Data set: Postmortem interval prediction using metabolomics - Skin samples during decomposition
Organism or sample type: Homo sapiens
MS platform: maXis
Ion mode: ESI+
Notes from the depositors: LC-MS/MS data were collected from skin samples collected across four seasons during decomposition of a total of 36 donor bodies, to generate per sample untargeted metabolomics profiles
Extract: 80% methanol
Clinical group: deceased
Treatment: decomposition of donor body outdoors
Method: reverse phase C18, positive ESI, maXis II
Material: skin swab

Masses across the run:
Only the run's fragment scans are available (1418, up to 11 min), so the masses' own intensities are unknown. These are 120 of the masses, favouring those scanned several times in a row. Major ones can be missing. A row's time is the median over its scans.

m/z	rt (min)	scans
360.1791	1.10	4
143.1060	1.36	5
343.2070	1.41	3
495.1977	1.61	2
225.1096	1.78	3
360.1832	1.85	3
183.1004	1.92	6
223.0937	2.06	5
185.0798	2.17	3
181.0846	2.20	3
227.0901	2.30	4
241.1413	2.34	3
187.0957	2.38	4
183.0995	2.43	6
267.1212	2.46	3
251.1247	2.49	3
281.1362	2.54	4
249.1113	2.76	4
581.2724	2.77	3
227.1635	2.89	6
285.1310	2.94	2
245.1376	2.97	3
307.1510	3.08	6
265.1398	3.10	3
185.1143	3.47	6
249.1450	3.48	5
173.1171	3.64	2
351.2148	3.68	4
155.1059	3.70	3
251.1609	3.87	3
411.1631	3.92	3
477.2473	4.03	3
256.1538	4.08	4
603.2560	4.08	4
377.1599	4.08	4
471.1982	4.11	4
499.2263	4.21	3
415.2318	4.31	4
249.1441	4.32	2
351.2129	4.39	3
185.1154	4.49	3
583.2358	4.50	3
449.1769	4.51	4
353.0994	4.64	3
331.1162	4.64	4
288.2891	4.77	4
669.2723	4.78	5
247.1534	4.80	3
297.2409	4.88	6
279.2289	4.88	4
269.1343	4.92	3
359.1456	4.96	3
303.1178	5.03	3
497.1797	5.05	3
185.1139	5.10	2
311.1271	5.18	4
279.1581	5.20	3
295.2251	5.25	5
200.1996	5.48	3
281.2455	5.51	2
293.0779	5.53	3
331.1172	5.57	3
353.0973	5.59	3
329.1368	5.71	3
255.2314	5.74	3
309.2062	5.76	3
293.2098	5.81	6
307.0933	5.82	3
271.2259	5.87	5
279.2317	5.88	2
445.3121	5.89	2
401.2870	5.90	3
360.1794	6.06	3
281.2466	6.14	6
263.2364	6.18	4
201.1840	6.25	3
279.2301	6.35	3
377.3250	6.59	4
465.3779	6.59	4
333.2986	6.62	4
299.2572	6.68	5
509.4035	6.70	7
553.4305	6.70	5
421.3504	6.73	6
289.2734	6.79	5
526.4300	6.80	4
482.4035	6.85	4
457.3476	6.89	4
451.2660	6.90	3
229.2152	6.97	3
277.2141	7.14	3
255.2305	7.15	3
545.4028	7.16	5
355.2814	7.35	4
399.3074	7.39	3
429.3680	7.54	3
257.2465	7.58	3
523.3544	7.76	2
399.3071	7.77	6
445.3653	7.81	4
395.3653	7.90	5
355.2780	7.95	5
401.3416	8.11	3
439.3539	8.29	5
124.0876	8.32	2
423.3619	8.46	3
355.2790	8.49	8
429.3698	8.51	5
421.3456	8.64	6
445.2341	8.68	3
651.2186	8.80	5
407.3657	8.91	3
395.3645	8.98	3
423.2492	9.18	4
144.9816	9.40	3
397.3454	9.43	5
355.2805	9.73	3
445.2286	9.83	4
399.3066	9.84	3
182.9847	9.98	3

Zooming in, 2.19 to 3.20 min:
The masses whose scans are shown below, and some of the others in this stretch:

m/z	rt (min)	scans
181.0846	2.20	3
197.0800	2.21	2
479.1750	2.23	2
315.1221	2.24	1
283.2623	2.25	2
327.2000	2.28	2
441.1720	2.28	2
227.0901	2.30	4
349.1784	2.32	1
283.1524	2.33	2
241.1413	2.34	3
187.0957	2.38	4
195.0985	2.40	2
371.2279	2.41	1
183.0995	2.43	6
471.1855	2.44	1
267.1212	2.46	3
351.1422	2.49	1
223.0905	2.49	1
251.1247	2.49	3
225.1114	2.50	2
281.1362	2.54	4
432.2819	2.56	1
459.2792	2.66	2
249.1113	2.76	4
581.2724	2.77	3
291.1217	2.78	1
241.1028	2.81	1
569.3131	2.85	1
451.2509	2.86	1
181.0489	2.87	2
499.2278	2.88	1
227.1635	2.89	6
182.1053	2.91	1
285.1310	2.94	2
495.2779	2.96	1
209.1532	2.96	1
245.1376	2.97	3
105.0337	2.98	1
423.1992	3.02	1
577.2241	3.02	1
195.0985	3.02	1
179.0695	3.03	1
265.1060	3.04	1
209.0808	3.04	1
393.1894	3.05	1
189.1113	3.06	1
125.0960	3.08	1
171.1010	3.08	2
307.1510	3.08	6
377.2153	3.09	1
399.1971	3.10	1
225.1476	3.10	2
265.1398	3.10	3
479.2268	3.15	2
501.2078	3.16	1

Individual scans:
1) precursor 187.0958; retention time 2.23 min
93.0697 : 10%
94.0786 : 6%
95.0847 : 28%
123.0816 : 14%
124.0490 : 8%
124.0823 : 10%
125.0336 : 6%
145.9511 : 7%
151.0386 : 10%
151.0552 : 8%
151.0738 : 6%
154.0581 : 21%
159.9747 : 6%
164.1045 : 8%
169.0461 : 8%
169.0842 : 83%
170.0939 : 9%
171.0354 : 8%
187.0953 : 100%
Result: C9H15O4+; most likely C9H14O4 as [M+H]+. No structure assigned.
Annotated peaks: 93.0697 C7H9+ (loss of C2H6O4) | 95.0847 C7H11+ (loss of C2H4O4) | 123.0816 C8H11O+ (loss of CH2O2 + H2O) | 151.0738 C9H11O2+ (loss of 2 H2O) | 169.0842 C9H13O3+ (loss of H2O) | 187.0953 precursor
Possible structures for C9H14O4 [M+H]+ (probability): 3-(5-methyl-2-oxooxolan-3-yl)butanoic acid, CC1CC(C(C)CC(=O)O)C(=O)O1: 0.09 | 3-(5,5-dimethyl-2-oxooxolan-3-yl)propanoic acid, CC1(C)CC(CCC(=O)O)C(=O)O1: 0.07 | 3-(3-ethyl-2-oxooxolan-3-yl)propanoic acid, CCC1(CCC(=O)O)CCOC1=O: 0.06 | SAB 2, CC1=C(C(O)C(C)C)C(=O)OC1O: 0.04 | not listed: 0.74

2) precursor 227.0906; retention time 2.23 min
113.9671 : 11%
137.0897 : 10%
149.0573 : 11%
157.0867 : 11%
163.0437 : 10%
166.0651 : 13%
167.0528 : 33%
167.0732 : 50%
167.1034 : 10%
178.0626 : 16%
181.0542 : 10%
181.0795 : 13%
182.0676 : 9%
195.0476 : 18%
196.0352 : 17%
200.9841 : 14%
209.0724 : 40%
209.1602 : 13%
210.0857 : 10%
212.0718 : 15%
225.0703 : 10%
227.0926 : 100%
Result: Best ion formula, uncertain: C11H15O5+. This scan alone may not settle the call. Much of the strong signal is not assigned to this ion.

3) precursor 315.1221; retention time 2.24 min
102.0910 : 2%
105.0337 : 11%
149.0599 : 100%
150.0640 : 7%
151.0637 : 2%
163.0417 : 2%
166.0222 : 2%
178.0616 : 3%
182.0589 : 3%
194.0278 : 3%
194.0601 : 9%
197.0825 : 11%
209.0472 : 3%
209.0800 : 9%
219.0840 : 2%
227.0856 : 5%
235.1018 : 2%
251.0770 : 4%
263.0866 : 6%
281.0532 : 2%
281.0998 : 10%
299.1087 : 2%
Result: Best ion formula, uncertain: C18H19O5+.
Annotated peaks: 105.0337 C7H5O+ | 149.0599 C9H9O2+ | 197.0825 C10H13O4+ | 209.0800 C11H13O4+
Possible structures for C18H18O5 [M+H]+ (probability): Diethylene glycol dibenzoate, O=C(OCCOCCOC(=O)c1ccccc1)c1ccccc1: 0.21 | not listed: 0.79

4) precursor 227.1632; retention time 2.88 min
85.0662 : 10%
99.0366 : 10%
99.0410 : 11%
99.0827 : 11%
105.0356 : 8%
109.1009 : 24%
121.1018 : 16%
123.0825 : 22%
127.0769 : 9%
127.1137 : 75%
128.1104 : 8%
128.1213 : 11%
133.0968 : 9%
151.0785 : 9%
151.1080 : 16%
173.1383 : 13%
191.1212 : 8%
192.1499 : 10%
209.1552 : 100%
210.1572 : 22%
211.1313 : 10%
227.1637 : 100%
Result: Best ion formula, uncertain: C13H23O3+.
Annotated peaks: 85.0662 C5H9O+ | 109.1009 C8H13+ | 121.1018 C9H13+ | 127.0769 C7H11O2+ | 209.1552 C13H21O2+ (loss of H2O) | 211.1313 C12H19O3+ (loss of CH4) | 227.1637 precursor

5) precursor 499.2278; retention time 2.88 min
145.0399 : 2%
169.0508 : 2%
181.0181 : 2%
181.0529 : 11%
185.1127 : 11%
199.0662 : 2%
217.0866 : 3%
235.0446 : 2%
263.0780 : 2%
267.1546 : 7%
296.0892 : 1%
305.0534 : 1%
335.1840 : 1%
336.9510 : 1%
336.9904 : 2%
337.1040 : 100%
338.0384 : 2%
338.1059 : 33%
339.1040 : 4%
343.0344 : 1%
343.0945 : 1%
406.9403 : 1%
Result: Best ion formula, uncertain: C26H36NaO8+. This ion alone may not settle the call.
Annotated peaks: 267.1546 C13H24NaO4+ | 337.1040 C18H18NaO5+

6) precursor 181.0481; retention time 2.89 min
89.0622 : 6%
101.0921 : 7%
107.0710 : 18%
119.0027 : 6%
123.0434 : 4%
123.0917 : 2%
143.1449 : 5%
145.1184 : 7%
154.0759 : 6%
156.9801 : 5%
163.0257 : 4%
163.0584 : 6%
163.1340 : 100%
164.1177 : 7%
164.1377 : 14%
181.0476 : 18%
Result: Best ion formula, uncertain: C9H9O4+. This scan alone may not settle the call. Much of the strong signal is not assigned to this ion.

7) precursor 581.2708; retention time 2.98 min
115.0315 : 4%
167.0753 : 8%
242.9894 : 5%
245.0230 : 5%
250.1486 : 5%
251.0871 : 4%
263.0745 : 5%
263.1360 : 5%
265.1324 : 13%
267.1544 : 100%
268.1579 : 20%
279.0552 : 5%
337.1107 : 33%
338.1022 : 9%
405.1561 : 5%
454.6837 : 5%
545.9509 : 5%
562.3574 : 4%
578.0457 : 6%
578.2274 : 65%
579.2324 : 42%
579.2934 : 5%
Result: Best ion formula, uncertain: C31H42NaO9+. This scan alone may not settle the call. Much of the strong signal is not assigned to this ion.

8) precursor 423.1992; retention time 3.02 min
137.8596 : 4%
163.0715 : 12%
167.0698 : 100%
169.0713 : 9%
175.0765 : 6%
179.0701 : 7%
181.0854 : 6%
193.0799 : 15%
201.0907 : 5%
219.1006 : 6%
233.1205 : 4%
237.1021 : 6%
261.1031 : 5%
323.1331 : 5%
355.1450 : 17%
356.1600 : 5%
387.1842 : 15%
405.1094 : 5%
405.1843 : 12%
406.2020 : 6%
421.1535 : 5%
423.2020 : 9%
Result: Best ion formula, uncertain: C22H31O8+.
Annotated peaks: 167.0698 C9H11O3+ | 169.0713 C5H13O6+ | 175.0765 C11H11O2+ | 179.0701 C10H11O3+ | 181.0854 C10H13O3+ | 201.0907 C13H13O2+ | 219.1006 C13H15O3+ | 387.1842 C22H27O6+ (loss of 2 H2O) | 423.2020 precursor
Possible structures for C22H30O8 [M+H]+ (probability): 5,5'-Dimethoxysecoisolariciresinol, COc1cc(CC(CO)C(CO)Cc2cc(OC)c(O)c(OC)c2)cc(OC)c1O: 0.38 | not listed: 0.62

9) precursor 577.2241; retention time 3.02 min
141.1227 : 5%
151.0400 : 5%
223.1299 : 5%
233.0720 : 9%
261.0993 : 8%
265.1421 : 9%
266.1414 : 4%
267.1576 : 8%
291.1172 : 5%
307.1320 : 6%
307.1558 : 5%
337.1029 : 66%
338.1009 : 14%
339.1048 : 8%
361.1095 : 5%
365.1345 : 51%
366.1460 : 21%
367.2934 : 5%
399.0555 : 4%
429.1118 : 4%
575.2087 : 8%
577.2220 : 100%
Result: C27H38NaO12+; most likely C27H38O12 as [M+Na]+. No structure assigned. This ion alone may not settle the call.
Annotated peaks: 151.0400 C8H7O3+ | 223.1299 C11H20NaO3+ | 261.0993 C11H17O7+ | 307.1558 C17H23O5+ | 337.1029 C18H18NaO5+ | 365.1345 C20H22NaO5+ | 429.1118 C20H22NaO9+ | 577.2220 precursor

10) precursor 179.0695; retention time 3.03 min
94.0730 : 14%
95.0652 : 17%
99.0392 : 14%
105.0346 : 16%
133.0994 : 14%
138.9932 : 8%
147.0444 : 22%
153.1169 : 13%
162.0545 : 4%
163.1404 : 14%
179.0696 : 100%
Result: Best ion formula, uncertain: C10H11O3+.

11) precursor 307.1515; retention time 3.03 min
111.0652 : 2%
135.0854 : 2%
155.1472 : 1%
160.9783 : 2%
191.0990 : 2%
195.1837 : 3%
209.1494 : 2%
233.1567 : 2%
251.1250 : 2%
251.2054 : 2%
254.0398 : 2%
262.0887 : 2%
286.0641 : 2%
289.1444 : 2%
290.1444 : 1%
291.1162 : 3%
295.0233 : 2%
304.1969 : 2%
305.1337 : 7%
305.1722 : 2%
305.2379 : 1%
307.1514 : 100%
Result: Best ion formula, uncertain: C15H24NaO5+. This ion alone may not settle the call.

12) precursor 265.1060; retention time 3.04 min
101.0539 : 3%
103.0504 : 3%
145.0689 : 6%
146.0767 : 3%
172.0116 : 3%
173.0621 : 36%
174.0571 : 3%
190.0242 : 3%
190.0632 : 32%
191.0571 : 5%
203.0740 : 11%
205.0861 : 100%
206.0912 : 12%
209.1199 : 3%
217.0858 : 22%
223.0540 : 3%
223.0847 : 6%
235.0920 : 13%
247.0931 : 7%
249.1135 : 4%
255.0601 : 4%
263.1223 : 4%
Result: Best ion formula, uncertain: C14H17O5+. This scan alone may not settle the call.
Annotated peaks: 205.0861 C12H13O3+ (loss of C2H4O2) | 217.0858 C13H13O3+ (loss of CH4O2)

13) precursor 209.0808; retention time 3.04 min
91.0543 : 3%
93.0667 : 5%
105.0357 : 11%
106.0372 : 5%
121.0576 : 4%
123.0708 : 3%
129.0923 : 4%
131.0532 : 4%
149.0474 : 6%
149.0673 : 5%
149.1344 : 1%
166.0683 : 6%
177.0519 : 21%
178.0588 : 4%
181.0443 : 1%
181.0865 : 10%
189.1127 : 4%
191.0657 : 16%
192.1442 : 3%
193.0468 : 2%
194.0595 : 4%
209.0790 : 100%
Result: C11H13O4+; most likely C11H12O4 as [M+H]+. No structure assigned.

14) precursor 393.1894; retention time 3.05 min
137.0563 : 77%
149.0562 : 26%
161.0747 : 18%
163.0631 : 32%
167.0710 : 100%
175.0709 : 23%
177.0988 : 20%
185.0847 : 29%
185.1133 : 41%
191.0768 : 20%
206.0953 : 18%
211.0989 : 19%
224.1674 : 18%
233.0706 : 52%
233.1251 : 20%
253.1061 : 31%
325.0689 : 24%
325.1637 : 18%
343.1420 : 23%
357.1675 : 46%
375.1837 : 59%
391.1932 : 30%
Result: Best ion formula, uncertain: C21H29O7+. This scan alone may not settle the call. Much of the strong signal is not assigned to this ion.

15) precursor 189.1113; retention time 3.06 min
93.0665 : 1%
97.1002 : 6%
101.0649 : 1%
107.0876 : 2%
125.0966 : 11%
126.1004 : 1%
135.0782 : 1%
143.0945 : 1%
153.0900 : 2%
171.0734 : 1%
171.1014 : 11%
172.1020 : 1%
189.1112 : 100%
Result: Putatively Azelaic acid (C9H16O4, [M+H]+): O=C(O)CCCCCCCC(=O)O.
Annotated peaks: 97.1002 C7H13+ (loss of C2H4O4) | 125.0966 C8H13O+ (loss of CH2O2 + H2O) | 153.0900 C9H13O2+ (loss of 2 H2O) | 171.1014 C9H15O3+ (loss of H2O) | 189.1112 precursor

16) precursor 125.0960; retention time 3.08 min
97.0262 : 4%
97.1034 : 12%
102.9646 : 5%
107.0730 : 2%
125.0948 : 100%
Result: C8H13O+; most likely C8H12O as [M+H]+. No structure assigned.

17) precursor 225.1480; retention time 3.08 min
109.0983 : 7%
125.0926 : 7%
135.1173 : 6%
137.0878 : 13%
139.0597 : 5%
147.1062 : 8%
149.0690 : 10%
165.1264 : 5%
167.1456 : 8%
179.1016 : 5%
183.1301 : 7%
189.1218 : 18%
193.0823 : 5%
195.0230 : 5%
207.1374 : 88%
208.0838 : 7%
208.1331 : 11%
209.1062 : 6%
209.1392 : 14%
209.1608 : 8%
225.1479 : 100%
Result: Best ion formula, uncertain: C13H21O3+.
Annotated peaks: 135.1173 C10H15+ (loss of C3H6O3) | 165.1264 C11H17O+ (loss of C2H4O2) | 207.1374 C13H19O2+ (loss of H2O) | 225.1479 precursor

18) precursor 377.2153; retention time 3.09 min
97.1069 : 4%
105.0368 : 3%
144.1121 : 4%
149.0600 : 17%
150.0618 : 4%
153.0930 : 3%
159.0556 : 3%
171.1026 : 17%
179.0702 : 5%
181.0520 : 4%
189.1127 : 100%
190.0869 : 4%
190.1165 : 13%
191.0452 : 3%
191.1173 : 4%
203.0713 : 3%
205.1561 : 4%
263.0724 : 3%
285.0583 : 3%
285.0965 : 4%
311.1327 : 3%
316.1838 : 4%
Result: Comes out with scan 15, and the two masses fit one molecule, C9H16O4, as [M+H]+ there and [2M+H]+ here. [2M+H]+ of C9H16O4; best candidate, uncertain: Azelaic acid, O=C(O)CCCCCCCC(=O)O. This ion alone may not settle the call.
Annotated peaks: 149.0600 C9H9O2+ | 171.1026 C9H15O3+ | 179.0702 C10H11O3+ | 189.1127 C9H17O4+

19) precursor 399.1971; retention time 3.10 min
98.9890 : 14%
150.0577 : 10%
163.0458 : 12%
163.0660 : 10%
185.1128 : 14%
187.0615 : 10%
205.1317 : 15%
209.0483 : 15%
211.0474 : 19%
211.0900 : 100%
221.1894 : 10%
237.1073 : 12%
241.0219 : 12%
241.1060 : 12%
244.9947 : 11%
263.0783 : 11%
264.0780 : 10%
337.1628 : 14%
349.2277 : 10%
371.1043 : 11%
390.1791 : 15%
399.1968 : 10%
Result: Comes out with scan 15, and together they fit one molecule, C9H16O4, as [M+H]+ there and [2M+Na]+ here. That would make the ion C18H32NaO8+.

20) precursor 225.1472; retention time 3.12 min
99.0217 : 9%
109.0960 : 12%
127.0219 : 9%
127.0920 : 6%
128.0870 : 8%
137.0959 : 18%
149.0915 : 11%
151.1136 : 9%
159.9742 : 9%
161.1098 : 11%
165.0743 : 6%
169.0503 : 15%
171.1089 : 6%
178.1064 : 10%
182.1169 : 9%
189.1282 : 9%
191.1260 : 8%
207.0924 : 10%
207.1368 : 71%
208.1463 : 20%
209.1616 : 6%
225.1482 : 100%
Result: Best ion formula, uncertain: C13H21O3+.
Annotated peaks: 137.0959 C9H13O+ (loss of C4H8O2) | 151.1136 C10H15O+ (loss of C3H6O2) | 189.1282 C13H17O+ (loss of 2 H2O) | 207.1368 C13H19O2+ (loss of H2O) | 225.1482 precursor
Possible structures for C13H20O3 [M+H]+ (probability): Annuionone A, CC(=O)CCC1C2(C)COC1(C)CC(=O)C2: 0.06 | CCCC12CCC(=O)CC1(O)CCCC2=O: 0.04 | not listed: 0.90

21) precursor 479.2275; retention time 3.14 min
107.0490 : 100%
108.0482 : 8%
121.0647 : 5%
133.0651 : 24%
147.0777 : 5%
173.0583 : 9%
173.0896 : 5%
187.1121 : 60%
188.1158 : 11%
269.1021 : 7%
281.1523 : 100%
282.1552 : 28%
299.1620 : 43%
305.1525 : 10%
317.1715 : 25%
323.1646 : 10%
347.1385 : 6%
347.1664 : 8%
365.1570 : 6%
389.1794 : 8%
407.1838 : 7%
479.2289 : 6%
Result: Tentatively OCC1OC(OC(CCc2ccc(O)cc2)CC(O)CCc2ccc(O)cc2)C(O)C(O)C1O or a related isomer (C25H34O9, [M+H]+).
Annotated peaks: 107.0490 C7H7O+ | 121.0647 C8H9O+ | 133.0651 C9H9O+ | 173.0583 C11H9O2+ | 187.1121 C13H15O+ | 269.1021 C13H17O6+ | 281.1523 C19H21O2+ | 299.1620 C19H23O3+ | 317.1715 C19H25O4+ | 365.1570 C19H25O7+ | 389.1794 C18H29O9+ (loss of C7H6) | 407.1838 C25H27O5+ | 479.2289 precursor
Possible structures for C25H34O9 [M+H]+ (probability): OCC1OC(OC(CCc2ccc(O)cc2)CC(O)CCc2ccc(O)cc2)C(O)C(O)C1O: 0.32 | OCC1OC(OC(CCc2ccc(O)cc2)C(O)CCCc2ccc(O)cc2)C(O)C(O)C1O: 0.04 | not listed: 0.64

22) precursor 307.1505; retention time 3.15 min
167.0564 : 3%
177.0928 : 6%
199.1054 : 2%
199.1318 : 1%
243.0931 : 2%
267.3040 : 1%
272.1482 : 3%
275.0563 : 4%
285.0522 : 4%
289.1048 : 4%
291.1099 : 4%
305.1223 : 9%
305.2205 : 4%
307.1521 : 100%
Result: Best ion formula, uncertain: C15H24NaO5+. This ion alone may not settle the call.

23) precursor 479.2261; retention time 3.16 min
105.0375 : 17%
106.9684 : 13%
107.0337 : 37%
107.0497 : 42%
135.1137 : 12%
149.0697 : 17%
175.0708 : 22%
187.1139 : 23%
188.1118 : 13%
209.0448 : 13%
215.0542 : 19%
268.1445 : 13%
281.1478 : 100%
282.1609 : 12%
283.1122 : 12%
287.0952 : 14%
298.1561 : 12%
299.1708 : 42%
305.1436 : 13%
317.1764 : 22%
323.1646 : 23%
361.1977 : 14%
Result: Best ion formula, uncertain: C25H35O9+. This scan alone may not settle the call. Much of the strong signal is not assigned to this ion.

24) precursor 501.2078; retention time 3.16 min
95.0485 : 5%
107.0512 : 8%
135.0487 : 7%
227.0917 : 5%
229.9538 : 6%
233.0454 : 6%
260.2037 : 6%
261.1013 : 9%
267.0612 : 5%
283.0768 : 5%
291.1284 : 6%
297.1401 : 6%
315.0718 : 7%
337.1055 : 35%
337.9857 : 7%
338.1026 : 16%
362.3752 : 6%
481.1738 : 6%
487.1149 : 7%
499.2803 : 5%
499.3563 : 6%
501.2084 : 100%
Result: Elutes with scan 21, and the two masses fit one molecule, C25H34O9, as [M+H]+ there and [M+Na]+ here. That would make the ion C25H34NaO9+.

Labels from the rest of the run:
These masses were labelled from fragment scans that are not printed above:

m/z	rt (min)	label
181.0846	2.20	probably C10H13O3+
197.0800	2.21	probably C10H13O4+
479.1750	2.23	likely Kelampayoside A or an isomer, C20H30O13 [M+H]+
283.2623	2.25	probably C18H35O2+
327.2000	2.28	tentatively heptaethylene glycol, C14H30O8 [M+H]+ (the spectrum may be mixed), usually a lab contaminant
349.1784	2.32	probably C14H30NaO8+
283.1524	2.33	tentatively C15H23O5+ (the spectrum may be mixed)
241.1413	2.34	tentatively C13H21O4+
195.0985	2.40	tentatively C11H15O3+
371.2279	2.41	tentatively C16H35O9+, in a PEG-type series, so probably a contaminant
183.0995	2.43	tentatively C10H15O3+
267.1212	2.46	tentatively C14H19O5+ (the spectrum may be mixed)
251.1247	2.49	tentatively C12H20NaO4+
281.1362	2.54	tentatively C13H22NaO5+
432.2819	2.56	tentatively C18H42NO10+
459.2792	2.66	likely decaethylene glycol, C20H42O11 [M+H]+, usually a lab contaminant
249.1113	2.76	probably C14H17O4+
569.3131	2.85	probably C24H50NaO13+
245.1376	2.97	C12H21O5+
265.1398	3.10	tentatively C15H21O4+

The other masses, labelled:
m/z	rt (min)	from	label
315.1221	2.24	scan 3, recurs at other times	tentatively C18H19O5+ (perhaps background, or a peak's tail)
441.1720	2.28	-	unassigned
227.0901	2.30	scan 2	tentatively C11H15O5+ (the spectrum may be mixed)
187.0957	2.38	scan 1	probably C9H14O4 [M+H]+
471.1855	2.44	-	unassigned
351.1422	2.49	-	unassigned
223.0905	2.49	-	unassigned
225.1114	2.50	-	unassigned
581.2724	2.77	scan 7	tentatively C31H42NaO9+ (the spectrum may be mixed)
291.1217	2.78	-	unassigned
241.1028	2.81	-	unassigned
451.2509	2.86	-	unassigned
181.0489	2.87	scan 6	tentatively C9H9O4+ (the spectrum may be mixed)
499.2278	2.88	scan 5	tentatively C26H36NaO8+
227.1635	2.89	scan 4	tentatively C13H23O3+
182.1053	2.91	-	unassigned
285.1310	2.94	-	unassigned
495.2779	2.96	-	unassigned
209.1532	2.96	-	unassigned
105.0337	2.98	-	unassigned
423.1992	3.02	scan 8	tentatively C22H31O8+
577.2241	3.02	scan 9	probably C27H38O12 [M+Na]+
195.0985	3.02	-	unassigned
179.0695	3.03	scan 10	tentatively C10H11O3+
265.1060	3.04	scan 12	tentatively C14H17O5+
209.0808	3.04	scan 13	probably C11H12O4 [M+H]+
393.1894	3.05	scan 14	tentatively C21H29O7+ (the spectrum may be mixed)
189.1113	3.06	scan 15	putatively Azelaic acid, C9H16O4 [M+H]+
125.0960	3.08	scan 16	probably C8H12O [M+H]+
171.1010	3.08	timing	probably [M+H-H2O]+ of the molecule that gives 189.1113 (putatively Azelaic acid)
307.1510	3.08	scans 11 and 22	tentatively C15H24NaO5+
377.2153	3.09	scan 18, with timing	probably [2M+H]+ of the molecule that gives 189.1113 (putatively Azelaic acid)
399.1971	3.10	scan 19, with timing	probably [2M+Na]+ of the molecule that gives 189.1113 (putatively Azelaic acid)
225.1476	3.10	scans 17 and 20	tentatively C13H21O3+
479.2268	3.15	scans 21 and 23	tentatively OCC1OC(OC(CCc2ccc(O)cc2)CC(O)CCc2ccc(O)cc2)C(O)C(O)C1O or an isomer, C25H34O9 [M+H]+
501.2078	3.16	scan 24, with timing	probably [M+Na]+ of the molecule that gives 479.2268 (C25H34O9)

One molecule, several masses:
- At 3.06 min, 4 masses probably come from one molecule, putatively Azelaic acid (C9H16O4): 189.1113 [M+H]+, 171.1010 [M+H-H2O]+, 377.2153 [2M+H]+ and 399.1971 [2M+Na]+.
- At 3.15 min, 2 masses probably come from one molecule, tentatively OCC1OC(OC(CCc2ccc(O)cc2)CC(O)CCc2ccc(O)cc2)C(O)C(O)C1O or an isomer (C25H34O9): 479.2268 [M+H]+ and 501.2078 [M+Na]+.